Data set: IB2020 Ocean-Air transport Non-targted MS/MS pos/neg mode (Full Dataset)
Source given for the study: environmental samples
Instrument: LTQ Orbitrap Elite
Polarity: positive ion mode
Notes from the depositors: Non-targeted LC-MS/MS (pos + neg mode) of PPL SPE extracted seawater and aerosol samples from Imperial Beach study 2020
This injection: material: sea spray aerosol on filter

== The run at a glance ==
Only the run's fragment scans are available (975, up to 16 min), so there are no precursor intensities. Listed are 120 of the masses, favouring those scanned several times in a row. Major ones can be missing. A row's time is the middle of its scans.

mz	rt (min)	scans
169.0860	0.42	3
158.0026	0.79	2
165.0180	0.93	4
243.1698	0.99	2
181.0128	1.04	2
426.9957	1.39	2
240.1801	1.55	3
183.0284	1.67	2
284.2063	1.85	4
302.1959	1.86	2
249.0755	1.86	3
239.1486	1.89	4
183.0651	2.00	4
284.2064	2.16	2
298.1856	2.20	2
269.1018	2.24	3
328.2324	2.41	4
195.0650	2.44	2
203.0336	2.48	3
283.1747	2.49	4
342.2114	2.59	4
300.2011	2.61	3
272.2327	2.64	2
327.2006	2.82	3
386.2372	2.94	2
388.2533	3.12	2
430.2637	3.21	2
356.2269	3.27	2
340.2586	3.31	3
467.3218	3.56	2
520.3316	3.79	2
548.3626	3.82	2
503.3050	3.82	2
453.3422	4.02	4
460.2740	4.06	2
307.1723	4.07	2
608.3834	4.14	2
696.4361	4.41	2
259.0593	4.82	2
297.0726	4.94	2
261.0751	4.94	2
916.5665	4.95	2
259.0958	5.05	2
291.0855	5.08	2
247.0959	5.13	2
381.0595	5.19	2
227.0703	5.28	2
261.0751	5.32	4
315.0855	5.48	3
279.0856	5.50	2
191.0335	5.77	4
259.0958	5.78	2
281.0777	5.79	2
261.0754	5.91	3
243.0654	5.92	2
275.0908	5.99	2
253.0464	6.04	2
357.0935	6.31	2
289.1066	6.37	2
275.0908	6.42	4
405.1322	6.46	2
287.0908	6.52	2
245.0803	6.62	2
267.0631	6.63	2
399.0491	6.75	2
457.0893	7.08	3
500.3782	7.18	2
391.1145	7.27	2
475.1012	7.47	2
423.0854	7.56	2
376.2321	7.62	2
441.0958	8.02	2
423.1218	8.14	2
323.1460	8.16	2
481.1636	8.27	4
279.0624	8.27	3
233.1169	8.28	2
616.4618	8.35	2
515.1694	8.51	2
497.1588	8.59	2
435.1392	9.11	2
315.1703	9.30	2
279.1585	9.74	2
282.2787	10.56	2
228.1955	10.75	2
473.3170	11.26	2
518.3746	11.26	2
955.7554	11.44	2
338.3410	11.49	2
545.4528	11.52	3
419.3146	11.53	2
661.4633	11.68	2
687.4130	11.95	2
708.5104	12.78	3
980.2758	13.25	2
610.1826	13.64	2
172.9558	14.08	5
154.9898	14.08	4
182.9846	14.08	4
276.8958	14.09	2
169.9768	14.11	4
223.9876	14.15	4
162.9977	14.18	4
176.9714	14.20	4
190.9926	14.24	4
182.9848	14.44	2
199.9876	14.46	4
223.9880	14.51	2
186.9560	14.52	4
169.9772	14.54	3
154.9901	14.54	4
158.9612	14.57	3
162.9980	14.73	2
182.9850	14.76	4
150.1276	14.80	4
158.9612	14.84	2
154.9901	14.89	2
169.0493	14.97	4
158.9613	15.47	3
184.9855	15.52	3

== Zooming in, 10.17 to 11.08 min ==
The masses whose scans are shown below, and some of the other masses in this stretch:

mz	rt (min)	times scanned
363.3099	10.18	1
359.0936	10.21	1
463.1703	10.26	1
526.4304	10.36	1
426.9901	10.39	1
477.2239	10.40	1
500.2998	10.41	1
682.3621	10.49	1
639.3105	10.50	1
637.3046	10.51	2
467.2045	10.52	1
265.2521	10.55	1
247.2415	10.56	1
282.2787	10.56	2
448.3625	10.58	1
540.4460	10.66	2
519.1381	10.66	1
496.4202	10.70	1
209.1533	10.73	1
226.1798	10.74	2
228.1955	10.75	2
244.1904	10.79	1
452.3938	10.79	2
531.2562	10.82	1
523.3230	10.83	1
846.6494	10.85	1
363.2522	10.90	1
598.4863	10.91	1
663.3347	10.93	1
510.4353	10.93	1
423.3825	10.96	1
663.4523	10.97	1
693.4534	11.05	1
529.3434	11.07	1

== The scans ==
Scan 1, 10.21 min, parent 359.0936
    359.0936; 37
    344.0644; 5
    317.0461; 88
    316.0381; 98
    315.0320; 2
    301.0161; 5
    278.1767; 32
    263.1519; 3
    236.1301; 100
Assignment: Precursor loses C3H6 to 317.0461. Tentative formulas, best first: C22H16ClN2O+ 0.88. The first would be C22H15ClN2O as [M+H]+.

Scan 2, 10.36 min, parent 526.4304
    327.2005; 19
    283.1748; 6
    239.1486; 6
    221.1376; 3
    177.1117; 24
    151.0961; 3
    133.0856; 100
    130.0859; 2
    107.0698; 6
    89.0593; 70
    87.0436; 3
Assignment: Ion C27H60NO8+, likely [M+NH4]+ of C27H56O8; structure open. Estimated probability 0.99.
Fragment ions: m/z 107.0698 C4H11O3+ | m/z 239.1486 C10H23O6+ | m/z 283.1748 C12H27O7+ | m/z 327.2005 C14H31O8+
Possible structures for C27H56O8 [M+NH4]+ (probability): CCCCCCCCCCCCCOCCOCCOCCOCCOCCOCCOCCO (0.19) | CCCCCCCCCCCC(C)OCCOCCOCCOCCOCCOCCOCCO (in silico) (0.10) | not listed (0.71)

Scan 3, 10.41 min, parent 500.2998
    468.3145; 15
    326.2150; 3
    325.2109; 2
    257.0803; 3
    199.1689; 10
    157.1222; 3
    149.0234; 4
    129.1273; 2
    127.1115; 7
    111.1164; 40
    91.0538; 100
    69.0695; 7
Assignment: Ion C29H42NO6+, likely [M+NH4]+ of C29H38O6; structure open. Estimated probability 0.91. Likely class: Benzene and substituted derivatives.
Fragment ions: m/z 69.0695 C5H9+ | m/z 91.0538 C7H7+ | m/z 111.1164 C8H15+ | m/z 127.1115 C8H15O+ | m/z 199.1689 C12H23O2+

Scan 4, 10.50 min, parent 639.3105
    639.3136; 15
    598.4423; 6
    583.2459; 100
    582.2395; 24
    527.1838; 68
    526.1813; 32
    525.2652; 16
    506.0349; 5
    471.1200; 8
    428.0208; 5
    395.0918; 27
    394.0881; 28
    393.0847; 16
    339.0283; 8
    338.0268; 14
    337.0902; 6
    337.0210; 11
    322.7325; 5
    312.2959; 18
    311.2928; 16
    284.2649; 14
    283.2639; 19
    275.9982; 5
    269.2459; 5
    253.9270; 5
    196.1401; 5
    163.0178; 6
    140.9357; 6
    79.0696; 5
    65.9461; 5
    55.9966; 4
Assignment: Ion formula probably C33H51O8P2+. The selected precursor is its M+2 isotope peak.

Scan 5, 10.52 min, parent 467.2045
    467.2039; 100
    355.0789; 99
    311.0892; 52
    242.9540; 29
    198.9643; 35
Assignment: Tentative formulas, best first: C19H35N2O9S+ 0.54. Assuming C19H35N2O9S+: peaks explained: 355.0789 C11H19N2O9S+, 311.0892 C10H19N2O7S+, 242.9540 C3H3N2O9S+, 198.9643 C2H3N2O7S+.

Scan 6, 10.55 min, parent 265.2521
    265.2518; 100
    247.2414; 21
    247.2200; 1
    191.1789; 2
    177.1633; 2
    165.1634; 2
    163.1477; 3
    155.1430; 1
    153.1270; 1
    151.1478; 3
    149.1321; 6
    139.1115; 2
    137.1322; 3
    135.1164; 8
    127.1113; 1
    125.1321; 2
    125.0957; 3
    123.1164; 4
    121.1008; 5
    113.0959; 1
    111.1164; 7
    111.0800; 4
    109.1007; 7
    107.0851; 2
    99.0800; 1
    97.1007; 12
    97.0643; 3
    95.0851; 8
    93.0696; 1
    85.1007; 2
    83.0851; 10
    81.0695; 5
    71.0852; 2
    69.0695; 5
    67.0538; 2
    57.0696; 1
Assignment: Composition C18H33O+; not identified further. Estimated probability 1.00.
Fragment ions: m/z 57.0696 C4H9+ | m/z 67.0538 C5H7+ | m/z 69.0695 C5H9+ | m/z 71.0852 C5H11+ | m/z 81.0695 C6H9+ | m/z 83.0851 C6H11+ | m/z 85.1007 C6H13+ | m/z 93.0696 C7H9+ | m/z 95.0851 C7H11+ | m/z 97.0643 C6H9O+ | m/z 97.1007 C7H13+ | m/z 99.0800 C6H11O+ | m/z 107.0851 C8H11+ | m/z 109.1007 C8H13+ | m/z 111.0800 C7H11O+ | m/z 111.1164 C8H15+ | m/z 113.0959 C7H13O+ | m/z 121.1008 C9H13+ | m/z 123.1164 C9H15+ | m/z 125.0957 C8H13O+ | m/z 125.1321 C9H17+ | m/z 127.1113 C8H15O+ | m/z 135.1164 C10H15+ | m/z 137.1322 C10H17+ | m/z 139.1115 C9H15O+ | m/z 149.1321 C11H17+ | m/z 151.1478 C11H19+ | m/z 153.1270 C10H17O+ | m/z 155.1430 C10H19O+ | m/z 163.1477 C12H19+ | m/z 165.1634 C12H21+ | m/z 177.1633 C13H21+ (loss of C5H12O) | m/z 191.1789 C14H23+ (loss of C4H10O) | m/z 247.2414 C18H31+ (loss of H2O) | m/z 265.2518 precursor

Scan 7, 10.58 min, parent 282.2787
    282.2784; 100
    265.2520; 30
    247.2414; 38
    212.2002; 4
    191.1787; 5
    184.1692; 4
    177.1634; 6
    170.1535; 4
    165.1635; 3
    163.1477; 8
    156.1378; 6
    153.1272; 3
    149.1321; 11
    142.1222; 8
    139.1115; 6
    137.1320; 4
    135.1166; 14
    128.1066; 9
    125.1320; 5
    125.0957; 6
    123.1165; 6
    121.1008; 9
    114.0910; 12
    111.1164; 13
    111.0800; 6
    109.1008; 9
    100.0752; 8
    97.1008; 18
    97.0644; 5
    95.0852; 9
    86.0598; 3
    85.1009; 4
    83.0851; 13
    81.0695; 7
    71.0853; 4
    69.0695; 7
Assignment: A weak lead: FA 18:1 amide, C18H35NO, [M+H]+. Estimated probability 0.52.
Fragment ions: m/z 69.0695 C5H9+ | m/z 71.0853 C5H11+ | m/z 81.0695 C6H9+ | m/z 83.0851 C6H11+ | m/z 85.1009 C6H13+ | m/z 86.0598 C4H8NO+ | m/z 95.0852 C7H11+ | m/z 97.0644 C6H9O+ | m/z 97.1008 C7H13+ | m/z 100.0752 C5H10NO+ | m/z 109.1008 C8H13+ | m/z 111.0800 C7H11O+ | m/z 111.1164 C8H15+ | m/z 114.0910 C6H12NO+ | m/z 121.1008 C9H13+ | m/z 123.1165 C9H15+ | m/z 125.0957 C8H13O+ | m/z 125.1320 C9H17+ | m/z 128.1066 C7H14NO+ | m/z 135.1166 C10H15+ | m/z 137.1320 C10H17+ | m/z 139.1115 C9H15O+ | m/z 142.1222 C8H16NO+ | m/z 149.1321 C11H17+ | m/z 153.1272 C10H17O+ | m/z 156.1378 C9H18NO+ | m/z 165.1635 C12H21+ | m/z 170.1535 C10H20NO+ | m/z 184.1692 C11H22NO+ (loss of C7H14) | m/z 212.2002 C13H26NO+ (loss of C5H10) | m/z 247.2414 C18H31+ (loss of H2O + NH3) | m/z 265.2520 C18H33O+ (loss of NH3) | m/z 282.2784 precursor

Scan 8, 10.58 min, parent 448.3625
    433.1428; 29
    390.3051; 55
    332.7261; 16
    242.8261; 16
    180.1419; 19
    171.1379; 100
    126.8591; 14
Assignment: Ion formula probably C24H50NO6+.

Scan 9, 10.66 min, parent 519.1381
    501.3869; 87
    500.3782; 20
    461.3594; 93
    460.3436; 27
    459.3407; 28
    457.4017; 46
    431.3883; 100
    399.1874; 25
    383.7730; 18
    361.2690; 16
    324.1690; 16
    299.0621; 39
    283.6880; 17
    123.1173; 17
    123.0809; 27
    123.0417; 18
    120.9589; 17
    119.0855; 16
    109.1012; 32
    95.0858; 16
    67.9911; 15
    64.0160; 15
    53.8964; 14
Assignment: Reads as siloxane background ion. This scan alone may not settle the call. Estimated probability 0.93.

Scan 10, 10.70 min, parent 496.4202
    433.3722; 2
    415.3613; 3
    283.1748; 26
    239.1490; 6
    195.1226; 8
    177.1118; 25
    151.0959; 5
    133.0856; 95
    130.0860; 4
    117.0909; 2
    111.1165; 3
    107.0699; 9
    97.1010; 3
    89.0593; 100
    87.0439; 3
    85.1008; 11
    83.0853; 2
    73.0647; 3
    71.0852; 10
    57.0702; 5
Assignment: Ion C26H58NO7+, likely [M+NH4]+ of C26H54O7; structure open. Estimated probability 0.89.
Fragment ions: m/z 57.0702 C4H9+ | m/z 71.0852 C5H11+ | m/z 85.1008 C6H13+ | m/z 107.0699 C4H11O3+ | m/z 151.0959 C6H15O4+ | m/z 195.1226 C8H19O5+ | m/z 239.1490 C10H23O6+ | m/z 283.1748 C12H27O7+

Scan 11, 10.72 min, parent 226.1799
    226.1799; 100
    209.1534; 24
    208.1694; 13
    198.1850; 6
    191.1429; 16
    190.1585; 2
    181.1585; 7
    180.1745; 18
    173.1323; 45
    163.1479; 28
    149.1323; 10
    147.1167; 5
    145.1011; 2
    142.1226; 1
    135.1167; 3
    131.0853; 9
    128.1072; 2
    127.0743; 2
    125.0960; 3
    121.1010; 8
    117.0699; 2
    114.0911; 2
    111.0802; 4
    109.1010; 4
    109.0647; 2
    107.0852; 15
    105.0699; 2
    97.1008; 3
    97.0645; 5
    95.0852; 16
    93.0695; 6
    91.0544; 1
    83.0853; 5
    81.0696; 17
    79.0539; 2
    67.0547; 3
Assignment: Composition C13H24NO2+; not identified further. Estimated probability 1.00.
Fragment ions: m/z 67.0547 C5H7+ | m/z 81.0696 C6H9+ | m/z 83.0853 C6H11+ | m/z 93.0695 C7H9+ | m/z 95.0852 C7H11+ | m/z 97.0645 C6H9O+ | m/z 97.1008 C7H13+ | m/z 107.0852 C8H11+ | m/z 109.0647 C7H9O+ | m/z 109.1010 C8H13+ | m/z 111.0802 C7H11O+ | m/z 114.0911 C6H12NO+ | m/z 117.0699 C9H9+ | m/z 121.1010 C9H13+ | m/z 125.0960 C8H13O+ | m/z 131.0853 C10H11+ | m/z 135.1167 C10H15+ (loss of C3H9NO2) | m/z 145.1011 C11H13+ | m/z 147.1167 C11H15+ | m/z 149.1323 C11H17+ (loss of C2H7NO2) | m/z 163.1479 C12H19+ (loss of CH5NO2) | m/z 173.1323 C13H17+ (loss of 2 H2O + NH3) | m/z 180.1745 C12H22N+ (loss of CH2O2) | m/z 181.1585 C12H21O+ (loss of CH3NO) | m/z 190.1585 C13H20N+ (loss of 2 H2O) | m/z 191.1429 C13H19O+ (loss of H2O + NH3) | m/z 198.1850 C12H24NO+ (loss of CO) | m/z 208.1694 C13H22NO+ (loss of H2O) | m/z 209.1534 C13H21O2+ (loss of NH3) | m/z 226.1799 precursor

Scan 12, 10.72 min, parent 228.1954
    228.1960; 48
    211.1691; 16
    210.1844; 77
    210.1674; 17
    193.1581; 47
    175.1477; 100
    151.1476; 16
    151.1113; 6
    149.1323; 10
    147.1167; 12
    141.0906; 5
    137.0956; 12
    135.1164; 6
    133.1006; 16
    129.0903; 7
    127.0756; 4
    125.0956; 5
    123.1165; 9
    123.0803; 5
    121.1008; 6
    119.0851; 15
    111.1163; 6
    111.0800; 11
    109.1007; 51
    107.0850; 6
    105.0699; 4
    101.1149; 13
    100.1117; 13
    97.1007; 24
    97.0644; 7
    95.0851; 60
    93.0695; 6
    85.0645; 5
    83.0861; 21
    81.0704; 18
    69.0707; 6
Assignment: Composition C13H26NO2+; not identified further. Estimated probability 1.00.
Fragment ions: m/z 81.0704 C6H9+ | m/z 83.0861 C6H11+ | m/z 85.0645 C5H9O+ | m/z 93.0695 C7H9+ | m/z 95.0851 C7H11+ | m/z 97.0644 C6H9O+ | m/z 97.1007 C7H13+ | m/z 100.1117 C6H14N+ | m/z 105.0699 C8H9+ | m/z 107.0850 C8H11+ | m/z 109.1007 C8H13+ | m/z 111.0800 C7H11O+ | m/z 111.1163 C8H15+ | m/z 119.0851 C9H11+ | m/z 121.1008 C9H13+ | m/z 123.0803 C8H11O+ | m/z 123.1165 C9H15+ | m/z 125.0956 C8H13O+ | m/z 127.0756 C7H11O2+ | m/z 129.0903 C7H13O2+ (loss of C6H13N) | m/z 133.1006 C10H13+ | m/z 135.1164 C10H15+ | m/z 141.0906 C8H13O2+ (loss of C5H13N) | m/z 147.1167 C11H15+ | m/z 149.1323 C11H17+ | m/z 151.1113 C10H15O+ | m/z 151.1476 C11H19+ (loss of C2H7NO2) | m/z 175.1477 C13H19+ (loss of 2 H2O + NH3) | m/z 193.1581 C13H21O+ (loss of H2O + NH3) | m/z 210.1844 C13H24NO+ (loss of H2O) | m/z 211.1691 C13H23O2+ (loss of NH3) | m/z 228.1960 precursor

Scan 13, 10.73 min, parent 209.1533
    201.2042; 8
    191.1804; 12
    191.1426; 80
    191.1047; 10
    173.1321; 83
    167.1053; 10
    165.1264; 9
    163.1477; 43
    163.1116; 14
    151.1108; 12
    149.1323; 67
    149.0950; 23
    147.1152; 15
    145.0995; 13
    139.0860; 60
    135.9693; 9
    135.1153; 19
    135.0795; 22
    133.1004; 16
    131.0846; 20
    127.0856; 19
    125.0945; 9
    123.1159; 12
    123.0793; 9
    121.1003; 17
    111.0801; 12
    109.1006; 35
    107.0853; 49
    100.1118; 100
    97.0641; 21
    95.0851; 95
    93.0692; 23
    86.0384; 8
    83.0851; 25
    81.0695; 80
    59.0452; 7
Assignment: Precursor loses H2O to 191.1426, 2 H2O to 173.1321, CH2O2 to 163.1477, C2H4O2 to 149.1323. Low-mass fragments fit 163.1477 C12H19+, 163.1116 C11H15O+, 149.1323 C11H17+, 139.0860 C7H11N2O+, 133.1004 C10H13+, 123.1159 C9H15+, 121.1003 C9H13+, 111.0801 C7H11O+, 109.1006 C8H13+, 107.0853 C8H11+, 100.1118 C6H14N+, 95.0851 C7H11+, 93.0692 C7H9+, 83.0851 C6H11+, 81.0695 C6H9+.

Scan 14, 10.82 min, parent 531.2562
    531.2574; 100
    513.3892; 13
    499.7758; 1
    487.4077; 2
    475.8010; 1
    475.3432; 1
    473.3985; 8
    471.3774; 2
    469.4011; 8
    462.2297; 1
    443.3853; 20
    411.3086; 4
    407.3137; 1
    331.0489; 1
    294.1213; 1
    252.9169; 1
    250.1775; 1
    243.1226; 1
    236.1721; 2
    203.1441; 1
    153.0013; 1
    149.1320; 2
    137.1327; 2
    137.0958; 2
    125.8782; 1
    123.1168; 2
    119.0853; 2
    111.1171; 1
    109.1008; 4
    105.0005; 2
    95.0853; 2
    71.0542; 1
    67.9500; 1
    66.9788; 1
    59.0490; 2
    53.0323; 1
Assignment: Low-mass fragments fit 149.1320 C11H17+, 137.0958 C9H13O+, 123.1168 C9H15+, 119.0853 C9H11+, 111.1171 C8H15+, 109.1008 C8H13+, 95.0853 C7H11+, 59.0490 C3H7O+.

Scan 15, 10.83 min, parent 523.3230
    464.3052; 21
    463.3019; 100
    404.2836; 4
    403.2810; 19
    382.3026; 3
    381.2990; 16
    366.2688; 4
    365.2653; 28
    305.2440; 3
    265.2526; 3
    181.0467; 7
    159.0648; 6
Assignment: [M+Na]+ of C27H48O8; a weak lead is 2,3-diacetyloxypropyl 12-acetyloxyoctadecanoate, CCCCCCC(CCCCCCCCCCC(=O)OCC(COC(C)=O)OC(C)=O)OC(C)=O or something close to it. Estimated probability 0.52.
Fragment ions: m/z 159.0648 C7H11O4+ | m/z 181.0467 C7H10NaO4+ | m/z 365.2653 C20H38NaO4+ | m/z 381.2990 C23H41O4+ | m/z 403.2810 C23H40NaO4+ | m/z 463.3019 C25H44NaO6+ (loss of C2H4O2)
Possible structures for C27H48O8 [M+Na]+ (probability): 2,3-diacetyloxypropyl 12-acetyloxyoctadecanoate, CCCCCCC(CCCCCCCCCCC(=O)OCC(COC(C)=O)OC(C)=O)OC(C)=O (0.37) | 1,3-diacetyloxypropan-2-yl 12-acetyloxyoctadecanoate, CCCCCCC(CCCCCCCCCCC(=O)OC(COC(C)=O)COC(C)=O)OC(C)=O (0.07) | CCCCCCCC(CCCCCCCCCC(=O)OCC(COC(C)=O)OC(C)=O)OC(C)=O (0.06) | 2,3-diacetyloxypropyl 3-acetyloxyoctadecanoate, CCCCCCCCCCCCCCCC(CC(=O)OCC(COC(C)=O)OC(C)=O)OC(C)=O (0.03) | not listed (0.47)

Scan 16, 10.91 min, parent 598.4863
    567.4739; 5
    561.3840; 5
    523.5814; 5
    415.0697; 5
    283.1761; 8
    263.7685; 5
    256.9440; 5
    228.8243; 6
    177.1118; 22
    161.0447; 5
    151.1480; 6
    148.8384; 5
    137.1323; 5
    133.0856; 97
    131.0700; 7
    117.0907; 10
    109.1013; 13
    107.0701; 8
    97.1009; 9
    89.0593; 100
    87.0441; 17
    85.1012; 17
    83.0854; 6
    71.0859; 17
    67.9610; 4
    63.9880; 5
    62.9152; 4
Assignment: [M+NH4]+ of C31H64O9; a weak lead is CCCCCCCCCCCCCCCOCCOCCOCCOCCOCCOCCOCCOCCO or something close to it. Estimated probability 0.64.
Fragment ions: m/z 71.0859 C5H11+ | m/z 83.0854 C6H11+ | m/z 85.1012 C6H13+ | m/z 87.0441 C4H7O2+ | m/z 97.1009 C7H13+ | m/z 107.0701 C4H11O3+ | m/z 109.1013 C8H13+ | m/z 117.0907 C6H13O2+ | m/z 131.0700 C6H11O3+ | m/z 137.1323 C10H17+ | m/z 151.1480 C11H19+ | m/z 161.0447 C6H9O5+

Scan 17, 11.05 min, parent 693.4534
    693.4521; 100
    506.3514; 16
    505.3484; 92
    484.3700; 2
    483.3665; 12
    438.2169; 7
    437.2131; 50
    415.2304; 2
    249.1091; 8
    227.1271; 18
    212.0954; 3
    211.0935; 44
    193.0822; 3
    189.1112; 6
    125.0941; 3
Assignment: Ion formula probably C37H66NaO10+.
Fragment ions: m/z 189.1112 C9H17O4+ | m/z 211.0935 C9H16NaO4+ | m/z 227.1271 C12H19O4+ | m/z 249.1091 C12H18NaO4+ | m/z 437.2131 C21H34NaO8+ | m/z 483.3665 C28H51O6+ | m/z 505.3484 C28H50NaO6+ | m/z 693.4521 precursor

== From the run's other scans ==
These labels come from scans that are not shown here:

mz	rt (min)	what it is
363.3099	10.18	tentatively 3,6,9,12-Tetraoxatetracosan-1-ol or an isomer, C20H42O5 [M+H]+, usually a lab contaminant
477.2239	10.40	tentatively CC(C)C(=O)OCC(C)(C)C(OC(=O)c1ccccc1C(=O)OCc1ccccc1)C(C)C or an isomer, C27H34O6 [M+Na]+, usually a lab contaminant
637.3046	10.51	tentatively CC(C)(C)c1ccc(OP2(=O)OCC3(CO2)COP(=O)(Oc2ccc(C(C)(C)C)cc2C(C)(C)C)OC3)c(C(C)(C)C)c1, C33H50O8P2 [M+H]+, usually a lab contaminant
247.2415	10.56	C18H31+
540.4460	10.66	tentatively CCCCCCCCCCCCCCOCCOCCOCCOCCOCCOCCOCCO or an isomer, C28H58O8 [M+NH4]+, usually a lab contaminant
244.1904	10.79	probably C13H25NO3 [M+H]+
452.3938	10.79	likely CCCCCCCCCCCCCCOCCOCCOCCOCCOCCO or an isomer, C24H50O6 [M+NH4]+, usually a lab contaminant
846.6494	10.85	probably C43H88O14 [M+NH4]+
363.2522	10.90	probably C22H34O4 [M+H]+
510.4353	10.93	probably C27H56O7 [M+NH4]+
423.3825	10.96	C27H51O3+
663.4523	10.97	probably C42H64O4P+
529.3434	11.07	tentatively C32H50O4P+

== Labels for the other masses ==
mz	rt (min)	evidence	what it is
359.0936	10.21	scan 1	unknown
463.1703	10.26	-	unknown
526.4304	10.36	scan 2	probably C27H56O8 [M+NH4]+
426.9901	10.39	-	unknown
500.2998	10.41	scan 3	probably C29H38O6 [M+NH4]+
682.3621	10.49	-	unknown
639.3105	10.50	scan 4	perhaps an isotope peak of C33H51O8P2+
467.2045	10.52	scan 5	unknown
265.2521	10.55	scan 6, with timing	probably [M+H-NH3]+ of the molecule that gives 282.2787 (tentatively FA 18:1 amide), usually a lab contaminant
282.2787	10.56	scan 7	tentatively FA 18:1 amide, C18H35NO [M+H]+, usually a lab contaminant
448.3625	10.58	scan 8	tentatively C24H50NO6+
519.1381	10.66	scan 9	probably a siloxane background ion
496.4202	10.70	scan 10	probably C26H54O7 [M+NH4]+
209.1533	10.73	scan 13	unknown
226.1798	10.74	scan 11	C13H24NO2+
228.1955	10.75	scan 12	C13H26NO2+
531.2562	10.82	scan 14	unknown
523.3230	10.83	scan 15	tentatively 2,3-diacetyloxypropyl 12-acetyloxyoctadecanoate or an isomer, C27H48O8 [M+Na]+
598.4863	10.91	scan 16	tentatively CCCCCCCCCCCCCCCOCCOCCOCCOCCOCCOCCOCCOCCO or an isomer, C31H64O9 [M+NH4]+, usually a lab contaminant
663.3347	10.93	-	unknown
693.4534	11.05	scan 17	tentatively C37H66NaO10+

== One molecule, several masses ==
- At 10.56 min, 2 masses probably come from one molecule, tentatively FA 18:1 amide (C18H35NO), usually a lab contaminant: 282.2787 [M+H]+ and 265.2521 [M+H-NH3]+.